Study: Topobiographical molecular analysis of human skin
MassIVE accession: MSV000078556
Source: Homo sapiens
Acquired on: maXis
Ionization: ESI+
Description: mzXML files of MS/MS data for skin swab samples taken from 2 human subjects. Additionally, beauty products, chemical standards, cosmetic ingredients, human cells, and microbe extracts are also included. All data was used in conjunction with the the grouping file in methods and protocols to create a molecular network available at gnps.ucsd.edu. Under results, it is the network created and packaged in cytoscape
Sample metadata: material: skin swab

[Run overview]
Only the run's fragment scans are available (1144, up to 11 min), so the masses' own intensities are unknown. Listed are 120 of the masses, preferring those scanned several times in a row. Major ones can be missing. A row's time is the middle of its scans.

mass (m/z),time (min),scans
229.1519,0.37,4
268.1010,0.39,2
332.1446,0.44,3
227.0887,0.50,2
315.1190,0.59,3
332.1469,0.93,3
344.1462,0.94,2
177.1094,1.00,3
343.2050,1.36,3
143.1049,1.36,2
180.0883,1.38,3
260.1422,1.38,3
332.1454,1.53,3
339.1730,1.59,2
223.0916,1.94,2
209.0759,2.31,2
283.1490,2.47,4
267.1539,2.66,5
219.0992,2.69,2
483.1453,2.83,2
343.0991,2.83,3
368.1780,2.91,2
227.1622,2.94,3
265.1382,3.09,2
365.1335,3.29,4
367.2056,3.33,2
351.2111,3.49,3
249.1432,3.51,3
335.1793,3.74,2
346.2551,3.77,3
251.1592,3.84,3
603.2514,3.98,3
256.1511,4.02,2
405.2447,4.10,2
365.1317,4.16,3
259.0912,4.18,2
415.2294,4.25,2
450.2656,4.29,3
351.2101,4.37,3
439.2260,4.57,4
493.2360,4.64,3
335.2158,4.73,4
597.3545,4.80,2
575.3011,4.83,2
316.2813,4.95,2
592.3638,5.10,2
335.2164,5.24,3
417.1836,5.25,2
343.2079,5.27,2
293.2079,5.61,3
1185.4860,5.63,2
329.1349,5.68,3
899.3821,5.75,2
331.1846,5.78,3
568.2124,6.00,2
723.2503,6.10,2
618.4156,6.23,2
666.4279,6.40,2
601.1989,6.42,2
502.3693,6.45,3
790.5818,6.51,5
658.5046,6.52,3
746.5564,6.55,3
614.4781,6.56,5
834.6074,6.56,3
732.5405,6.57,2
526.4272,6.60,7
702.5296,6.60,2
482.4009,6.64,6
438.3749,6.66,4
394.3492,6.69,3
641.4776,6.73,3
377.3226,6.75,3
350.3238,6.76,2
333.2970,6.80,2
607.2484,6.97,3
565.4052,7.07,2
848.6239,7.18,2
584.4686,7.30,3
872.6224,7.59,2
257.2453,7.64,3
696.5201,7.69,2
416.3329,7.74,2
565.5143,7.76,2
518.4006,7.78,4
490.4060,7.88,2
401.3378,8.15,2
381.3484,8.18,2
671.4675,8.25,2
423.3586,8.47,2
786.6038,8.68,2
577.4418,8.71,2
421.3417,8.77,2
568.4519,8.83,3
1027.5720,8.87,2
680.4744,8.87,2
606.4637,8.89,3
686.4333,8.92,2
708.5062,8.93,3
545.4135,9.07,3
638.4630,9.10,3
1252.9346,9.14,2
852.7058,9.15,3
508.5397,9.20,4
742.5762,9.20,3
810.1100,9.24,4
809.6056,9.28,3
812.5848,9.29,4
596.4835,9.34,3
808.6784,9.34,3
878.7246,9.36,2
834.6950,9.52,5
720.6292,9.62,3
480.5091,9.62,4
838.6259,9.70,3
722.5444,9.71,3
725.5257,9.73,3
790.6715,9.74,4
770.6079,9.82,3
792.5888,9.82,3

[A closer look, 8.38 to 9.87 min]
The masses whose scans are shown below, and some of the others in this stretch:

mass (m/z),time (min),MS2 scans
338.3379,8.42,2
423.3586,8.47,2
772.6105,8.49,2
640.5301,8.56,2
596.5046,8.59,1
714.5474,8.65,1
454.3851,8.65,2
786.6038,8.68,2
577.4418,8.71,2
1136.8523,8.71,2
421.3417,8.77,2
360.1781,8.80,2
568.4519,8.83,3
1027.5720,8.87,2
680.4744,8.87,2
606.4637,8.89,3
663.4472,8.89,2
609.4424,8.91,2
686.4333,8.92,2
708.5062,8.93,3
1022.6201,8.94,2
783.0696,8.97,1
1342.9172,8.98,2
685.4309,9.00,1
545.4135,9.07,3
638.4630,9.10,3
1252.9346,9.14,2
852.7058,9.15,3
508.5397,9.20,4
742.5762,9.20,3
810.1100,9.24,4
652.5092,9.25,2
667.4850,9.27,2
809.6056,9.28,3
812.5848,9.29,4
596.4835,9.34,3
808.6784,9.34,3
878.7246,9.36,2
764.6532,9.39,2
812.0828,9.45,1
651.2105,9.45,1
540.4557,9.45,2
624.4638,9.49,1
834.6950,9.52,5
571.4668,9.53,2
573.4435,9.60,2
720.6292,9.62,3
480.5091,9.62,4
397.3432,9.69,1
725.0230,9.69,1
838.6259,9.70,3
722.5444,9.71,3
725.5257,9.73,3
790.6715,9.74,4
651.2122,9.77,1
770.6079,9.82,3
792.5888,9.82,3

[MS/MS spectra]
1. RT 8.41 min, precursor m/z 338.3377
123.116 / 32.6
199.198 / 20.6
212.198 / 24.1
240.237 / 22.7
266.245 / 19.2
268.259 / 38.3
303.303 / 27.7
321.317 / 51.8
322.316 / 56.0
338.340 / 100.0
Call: Tentative composition C22H44NO+. A better scan would help confirm this.

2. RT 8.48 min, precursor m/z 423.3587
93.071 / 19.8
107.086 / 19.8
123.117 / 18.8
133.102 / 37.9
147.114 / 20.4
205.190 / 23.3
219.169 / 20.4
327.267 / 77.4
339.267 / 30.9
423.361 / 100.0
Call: C30H47O+; most likely C30H46O as [M+H]+. No structure assigned. A better scan would help confirm this.
Peak formulas, by exact mass: 423.361: C30H47O+ precursor; 339.267: C24H35O+ (loss of C6H12); 327.267: C23H35O+ (loss of C7H12); 147.114: C11H15+; 133.102: C10H13+; 123.117: C9H15+; 107.086: C8H11+; 93.071: C7H9+

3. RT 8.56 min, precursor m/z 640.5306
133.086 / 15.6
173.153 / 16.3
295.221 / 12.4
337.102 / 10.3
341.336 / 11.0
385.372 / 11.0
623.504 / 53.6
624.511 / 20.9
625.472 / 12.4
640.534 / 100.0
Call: Tentative composition C34H74NO9+. A better scan would help confirm this.

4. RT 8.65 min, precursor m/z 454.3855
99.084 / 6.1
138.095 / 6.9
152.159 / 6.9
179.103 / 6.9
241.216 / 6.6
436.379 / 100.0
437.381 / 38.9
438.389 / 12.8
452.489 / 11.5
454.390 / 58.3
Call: Tentative composition C27H52NO4+. A better scan would help confirm this.
Peak formulas, by exact mass: 454.390: C27H52NO4+ precursor; 436.379: C27H50NO3+ (loss of H2O); 241.216: C15H29O2+

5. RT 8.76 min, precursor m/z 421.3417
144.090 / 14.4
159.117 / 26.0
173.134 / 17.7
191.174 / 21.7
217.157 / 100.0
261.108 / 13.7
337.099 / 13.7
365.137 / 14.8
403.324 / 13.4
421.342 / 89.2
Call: Tentative composition C30H45O+. A better scan would help confirm this.

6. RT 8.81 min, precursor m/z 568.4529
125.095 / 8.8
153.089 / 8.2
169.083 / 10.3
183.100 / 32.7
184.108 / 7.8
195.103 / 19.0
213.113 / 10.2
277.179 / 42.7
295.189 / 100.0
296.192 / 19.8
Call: C33H62NO6+; most likely C33H58O6 as [M+NH4]+. No structure assigned.
Peak formulas, by exact mass: 295.189: C17H27O4+; 277.179: C17H25O3+; 213.113: C11H17O4+; 183.100: C10H15O3+; 169.083: C9H13O3+; 153.089: C9H13O2+; 125.095: C8H13O+

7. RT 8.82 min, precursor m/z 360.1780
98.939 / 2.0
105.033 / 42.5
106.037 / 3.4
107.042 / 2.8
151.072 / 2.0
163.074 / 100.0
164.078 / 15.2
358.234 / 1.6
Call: Likely Di(propylene glycol) dibenzoate, CC(COCC(C)OC(=O)c1ccccc1)OC(=O)c1ccccc1 or a close isomer (C20H22O5, [M+NH4]+). Likely class: Benzene and substituted derivatives.
Possible structures for C20H22O5 [M+NH4]+ (probability): Di(propylene glycol) dibenzoate, CC(COCC(C)OC(=O)c1ccccc1)OC(=O)c1ccccc1 0.34; 2-(2-benzoyloxypropoxy)propyl benzoate, CC(COC(=O)c1ccccc1)OCC(C)OC(=O)c1ccccc1 0.14; 2-(1-benzoyloxypropan-2-yloxy)propyl benzoate, CC(COC(=O)c1ccccc1)OC(C)COC(=O)c1ccccc1 0.06; 3-(3-benzoyloxypropoxy)propyl benzoate, O=C(OCCCOCCCOC(=O)c1ccccc1)c1ccccc1 0.04; none of these 0.42
Peak formulas, by exact mass: 163.074: C10H11O2+; 105.033: C7H5O+

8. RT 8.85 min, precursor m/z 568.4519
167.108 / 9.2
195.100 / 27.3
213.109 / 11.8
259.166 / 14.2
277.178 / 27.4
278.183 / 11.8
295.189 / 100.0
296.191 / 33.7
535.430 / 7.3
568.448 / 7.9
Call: C33H62NO6+; most likely C33H58O6 as [M+NH4]+. No structure assigned. A better scan would help confirm this.
Peak formulas, by exact mass: 568.448: C33H62NO6+ precursor; 295.189: C17H27O4+; 277.178: C17H25O3+; 259.166: C17H23O2+; 213.109: C11H17O4+; 195.100: C11H15O3+; 167.108: C10H15O2+

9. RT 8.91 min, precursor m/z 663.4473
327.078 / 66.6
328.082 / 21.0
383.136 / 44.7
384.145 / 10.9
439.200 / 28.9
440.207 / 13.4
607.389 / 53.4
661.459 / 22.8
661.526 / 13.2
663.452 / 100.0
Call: [M+H]+ of C42H63O4P, probably Tris(2,4-di-tert-butylphenyl)phosphate, CC(C)(C)c1ccc(OP(=O)(Oc2ccc(C(C)(C)C)cc2C(C)(C)C)Oc2ccc(C(C)(C)C)cc2C(C)(C)C)c(C(C)(C)C)c1. Likely class: Organic phosphoric acids and derivatives.
Possible structures for C42H63O4P [M+H]+ (probability): Tris(2,4-di-tert-butylphenyl)phosphate, CC(C)(C)c1ccc(OP(=O)(Oc2ccc(C(C)(C)C)cc2C(C)(C)C)Oc2ccc(C(C)(C)C)cc2C(C)(C)C)c(C(C)(C)C)c1 0.70; none of these 0.30
Peak formulas, by exact mass: 663.452: C42H64O4P+ precursor; 607.389: C38H56O4P+ (loss of C4H8); 439.200: C26H32O4P+; 383.136: C22H24O4P+

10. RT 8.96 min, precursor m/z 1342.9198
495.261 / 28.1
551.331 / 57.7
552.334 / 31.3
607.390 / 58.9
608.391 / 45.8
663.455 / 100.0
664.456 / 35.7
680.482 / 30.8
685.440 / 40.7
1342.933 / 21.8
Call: Tentative composition C84H130NO8P2+. This ion alone may not settle the call. Some main peaks are unassigned, so the spectrum may be mixed.

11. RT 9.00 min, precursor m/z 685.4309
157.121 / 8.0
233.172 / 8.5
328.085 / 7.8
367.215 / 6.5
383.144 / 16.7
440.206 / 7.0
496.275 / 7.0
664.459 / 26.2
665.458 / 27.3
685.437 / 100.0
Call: Tentative composition C42H63NaO4P+. This ion alone may not settle the call.

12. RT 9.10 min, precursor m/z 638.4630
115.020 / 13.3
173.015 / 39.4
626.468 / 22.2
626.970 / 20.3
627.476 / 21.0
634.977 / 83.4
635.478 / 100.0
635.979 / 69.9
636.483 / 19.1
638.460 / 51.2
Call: Tentative composition C34H65NNaO8+. This ion alone may not settle the call.

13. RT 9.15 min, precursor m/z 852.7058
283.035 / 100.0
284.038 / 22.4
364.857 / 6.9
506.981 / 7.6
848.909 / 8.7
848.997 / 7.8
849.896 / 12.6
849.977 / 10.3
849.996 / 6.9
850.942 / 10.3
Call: Tentative composition C54H94NO6+. A better scan would help confirm this. Some main peaks are unassigned, so the spectrum may be mixed.

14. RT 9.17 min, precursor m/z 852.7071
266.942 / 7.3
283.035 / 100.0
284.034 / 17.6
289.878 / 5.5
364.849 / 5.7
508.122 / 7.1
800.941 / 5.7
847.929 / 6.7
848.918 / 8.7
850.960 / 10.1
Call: Tentative composition C54H94NO6+. A better scan would help confirm this.

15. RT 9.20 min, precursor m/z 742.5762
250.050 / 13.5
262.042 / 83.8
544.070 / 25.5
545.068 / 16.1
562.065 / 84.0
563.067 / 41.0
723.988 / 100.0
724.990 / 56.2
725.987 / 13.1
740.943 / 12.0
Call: Tentative composition C42H80NO9+. A better scan would help confirm this. Some main peaks are unassigned, so the spectrum may be mixed.

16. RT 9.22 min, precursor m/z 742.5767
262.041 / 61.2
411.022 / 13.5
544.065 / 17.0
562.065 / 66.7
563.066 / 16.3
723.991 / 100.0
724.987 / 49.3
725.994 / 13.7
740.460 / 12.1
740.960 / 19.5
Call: Composition C42H80NO9+; not identified further. A better scan would help confirm this. Some main peaks are unassigned, so the spectrum may be mixed.

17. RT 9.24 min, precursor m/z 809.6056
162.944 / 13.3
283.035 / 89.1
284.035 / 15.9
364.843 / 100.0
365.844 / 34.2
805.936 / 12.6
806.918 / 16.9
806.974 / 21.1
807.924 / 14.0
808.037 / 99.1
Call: Tentative composition C42H86N2O10P+.

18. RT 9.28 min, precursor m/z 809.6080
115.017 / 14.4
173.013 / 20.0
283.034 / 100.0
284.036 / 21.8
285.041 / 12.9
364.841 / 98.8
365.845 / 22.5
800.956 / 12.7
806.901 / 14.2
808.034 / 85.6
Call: Tentative composition C42H86N2O10P+. A better scan would help confirm this.

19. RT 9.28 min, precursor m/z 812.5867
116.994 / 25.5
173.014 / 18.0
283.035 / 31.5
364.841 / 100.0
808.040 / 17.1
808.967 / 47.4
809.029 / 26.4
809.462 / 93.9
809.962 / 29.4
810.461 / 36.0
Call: Tentative composition C45H82NO11+. This ion alone may not settle the call. Some main peaks are unassigned, so the spectrum may be mixed.

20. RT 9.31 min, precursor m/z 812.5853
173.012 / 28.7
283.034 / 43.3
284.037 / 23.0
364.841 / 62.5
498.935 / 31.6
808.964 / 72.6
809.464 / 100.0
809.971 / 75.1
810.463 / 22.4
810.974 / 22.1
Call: Tentative composition C45H82NO11+. This ion alone may not settle the call. Some main peaks are unassigned, so the spectrum may be mixed.

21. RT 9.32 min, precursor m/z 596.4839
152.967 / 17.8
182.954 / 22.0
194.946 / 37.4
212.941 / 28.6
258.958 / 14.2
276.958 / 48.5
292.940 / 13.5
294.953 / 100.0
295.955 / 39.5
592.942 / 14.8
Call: Tentative composition C35H66NO6+. A better scan would help confirm this. Some main peaks are unassigned, so the spectrum may be mixed.

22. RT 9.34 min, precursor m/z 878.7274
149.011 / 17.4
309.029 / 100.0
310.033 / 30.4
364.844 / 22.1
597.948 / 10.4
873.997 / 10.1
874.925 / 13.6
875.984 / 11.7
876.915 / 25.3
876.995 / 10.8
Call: Tentative composition C56H96NO6+.

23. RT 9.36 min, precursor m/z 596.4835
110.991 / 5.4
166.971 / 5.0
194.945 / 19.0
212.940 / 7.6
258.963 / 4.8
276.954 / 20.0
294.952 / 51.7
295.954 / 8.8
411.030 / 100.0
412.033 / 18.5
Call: Tentative composition C35H66NO6+. A better scan would help confirm this. Some main peaks are unassigned, so the spectrum may be mixed.

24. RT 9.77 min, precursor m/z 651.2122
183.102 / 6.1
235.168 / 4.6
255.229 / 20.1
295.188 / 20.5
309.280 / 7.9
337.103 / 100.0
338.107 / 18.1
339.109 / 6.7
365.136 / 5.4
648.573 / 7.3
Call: Tentative composition C36H36NaO10+. A better scan would help confirm this.
Peak formulas, by exact mass: 183.102: C10H15O3+

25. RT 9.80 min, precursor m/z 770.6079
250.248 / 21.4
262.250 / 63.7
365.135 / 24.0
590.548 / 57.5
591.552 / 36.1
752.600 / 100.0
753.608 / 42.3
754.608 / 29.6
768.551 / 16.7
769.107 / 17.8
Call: Probably HexCer 38:2;O3, C44H83NO9, as [M+H]+.
Peak formulas, by exact mass: 752.600: C44H82NO8+ (loss of H2O); 591.552: C42H71O+; 590.548: C38H72NO3+; 262.250: C18H32N+

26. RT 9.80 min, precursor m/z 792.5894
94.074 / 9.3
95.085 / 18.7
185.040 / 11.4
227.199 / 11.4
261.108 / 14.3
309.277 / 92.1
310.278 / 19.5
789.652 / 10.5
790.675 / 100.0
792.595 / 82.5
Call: Appears at about the same time as scan 25, and the two masses fit one molecule, C44H83NO9, as [M+H]+ there and [M+Na]+ here. That would make the ion C44H83NNaO9+.
Peak formulas, by exact mass: 792.595: C44H83NNaO9+ precursor; 227.199: C14H27O2+; 185.040: C6H10NaO5+; 95.085: C7H11+

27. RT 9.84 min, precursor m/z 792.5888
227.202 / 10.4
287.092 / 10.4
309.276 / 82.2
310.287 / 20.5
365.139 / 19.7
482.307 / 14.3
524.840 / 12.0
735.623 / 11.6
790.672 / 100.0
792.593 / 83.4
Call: Elutes with scan 25, and the two masses fit one molecule, C44H83NO9, as [M+H]+ there and [M+Na]+ here. That would make the ion C44H83NNaO9+.

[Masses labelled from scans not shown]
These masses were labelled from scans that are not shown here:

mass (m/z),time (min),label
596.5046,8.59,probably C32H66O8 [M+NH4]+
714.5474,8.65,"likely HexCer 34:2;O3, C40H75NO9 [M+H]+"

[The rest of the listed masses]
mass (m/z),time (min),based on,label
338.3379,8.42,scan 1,tentatively C22H44NO+
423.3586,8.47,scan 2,probably C30H46O [M+H]+
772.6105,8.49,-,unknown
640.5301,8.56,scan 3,tentatively C34H74NO9+
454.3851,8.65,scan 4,tentatively C27H52NO4+
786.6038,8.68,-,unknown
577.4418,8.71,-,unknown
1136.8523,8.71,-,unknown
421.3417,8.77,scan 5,tentatively C30H45O+
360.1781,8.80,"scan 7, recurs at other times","likely Di(propylene glycol) dibenzoate or an isomer, C20H22O5 [M+NH4]+, usually a lab contaminant (perhaps background, or a peak's tail)"
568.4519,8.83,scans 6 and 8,probably C33H58O6 [M+NH4]+
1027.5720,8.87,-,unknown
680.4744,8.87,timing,"probably [M+NH4]+ of the molecule that gives 663.4472 (likely Tris(2,4-di-tert-butylphenyl)phosphate), usually a lab contaminant"
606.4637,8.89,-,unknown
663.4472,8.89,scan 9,"likely Tris(2,4-di-tert-butylphenyl)phosphate, C42H63O4P [M+H]+, usually a lab contaminant"
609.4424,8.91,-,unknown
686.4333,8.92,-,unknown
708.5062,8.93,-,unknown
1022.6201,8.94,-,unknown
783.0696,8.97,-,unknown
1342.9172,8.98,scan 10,tentatively C84H130NO8P2+ (the spectrum may be mixed)
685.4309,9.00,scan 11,tentatively C42H63NaO4P+
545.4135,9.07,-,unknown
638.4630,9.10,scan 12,tentatively C34H65NNaO8+
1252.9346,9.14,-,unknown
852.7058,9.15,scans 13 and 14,tentatively C54H94NO6+ (the spectrum may be mixed)
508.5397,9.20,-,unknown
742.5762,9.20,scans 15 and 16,tentatively C42H80NO9+ (the spectrum may be mixed)
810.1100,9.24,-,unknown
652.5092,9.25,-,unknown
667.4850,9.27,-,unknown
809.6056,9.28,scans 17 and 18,tentatively C42H86N2O10P+
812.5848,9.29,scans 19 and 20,tentatively C45H82NO11+ (the spectrum may be mixed)
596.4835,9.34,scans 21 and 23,tentatively C35H66NO6+ (the spectrum may be mixed)
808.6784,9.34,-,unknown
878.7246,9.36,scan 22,tentatively C56H96NO6+
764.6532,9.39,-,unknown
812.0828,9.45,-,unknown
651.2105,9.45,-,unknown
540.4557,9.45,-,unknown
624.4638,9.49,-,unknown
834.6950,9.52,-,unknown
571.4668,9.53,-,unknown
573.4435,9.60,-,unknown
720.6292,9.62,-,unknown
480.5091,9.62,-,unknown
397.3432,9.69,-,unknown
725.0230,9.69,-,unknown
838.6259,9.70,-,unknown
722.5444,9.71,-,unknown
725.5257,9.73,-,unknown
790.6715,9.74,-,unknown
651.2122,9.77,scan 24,tentatively C36H36NaO10+
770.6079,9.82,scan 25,"likely HexCer 38:2;O3, C44H83NO9 [M+H]+"
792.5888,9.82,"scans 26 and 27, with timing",probably [M+Na]+ of the molecule that gives 770.6079 (likely HexCer 38:2;O3)

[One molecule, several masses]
- At 8.89 min, 2 masses probably come from one molecule, likely Tris(2,4-di-tert-butylphenyl)phosphate (C42H63O4P), usually a lab contaminant: 663.4472 [M+H]+ and 680.4744 [M+NH4]+.
- At 9.82 min, 2 masses probably come from one molecule, likely HexCer 38:2;O3 (C44H83NO9): 770.6079 [M+H]+ and 792.5888 [M+Na]+.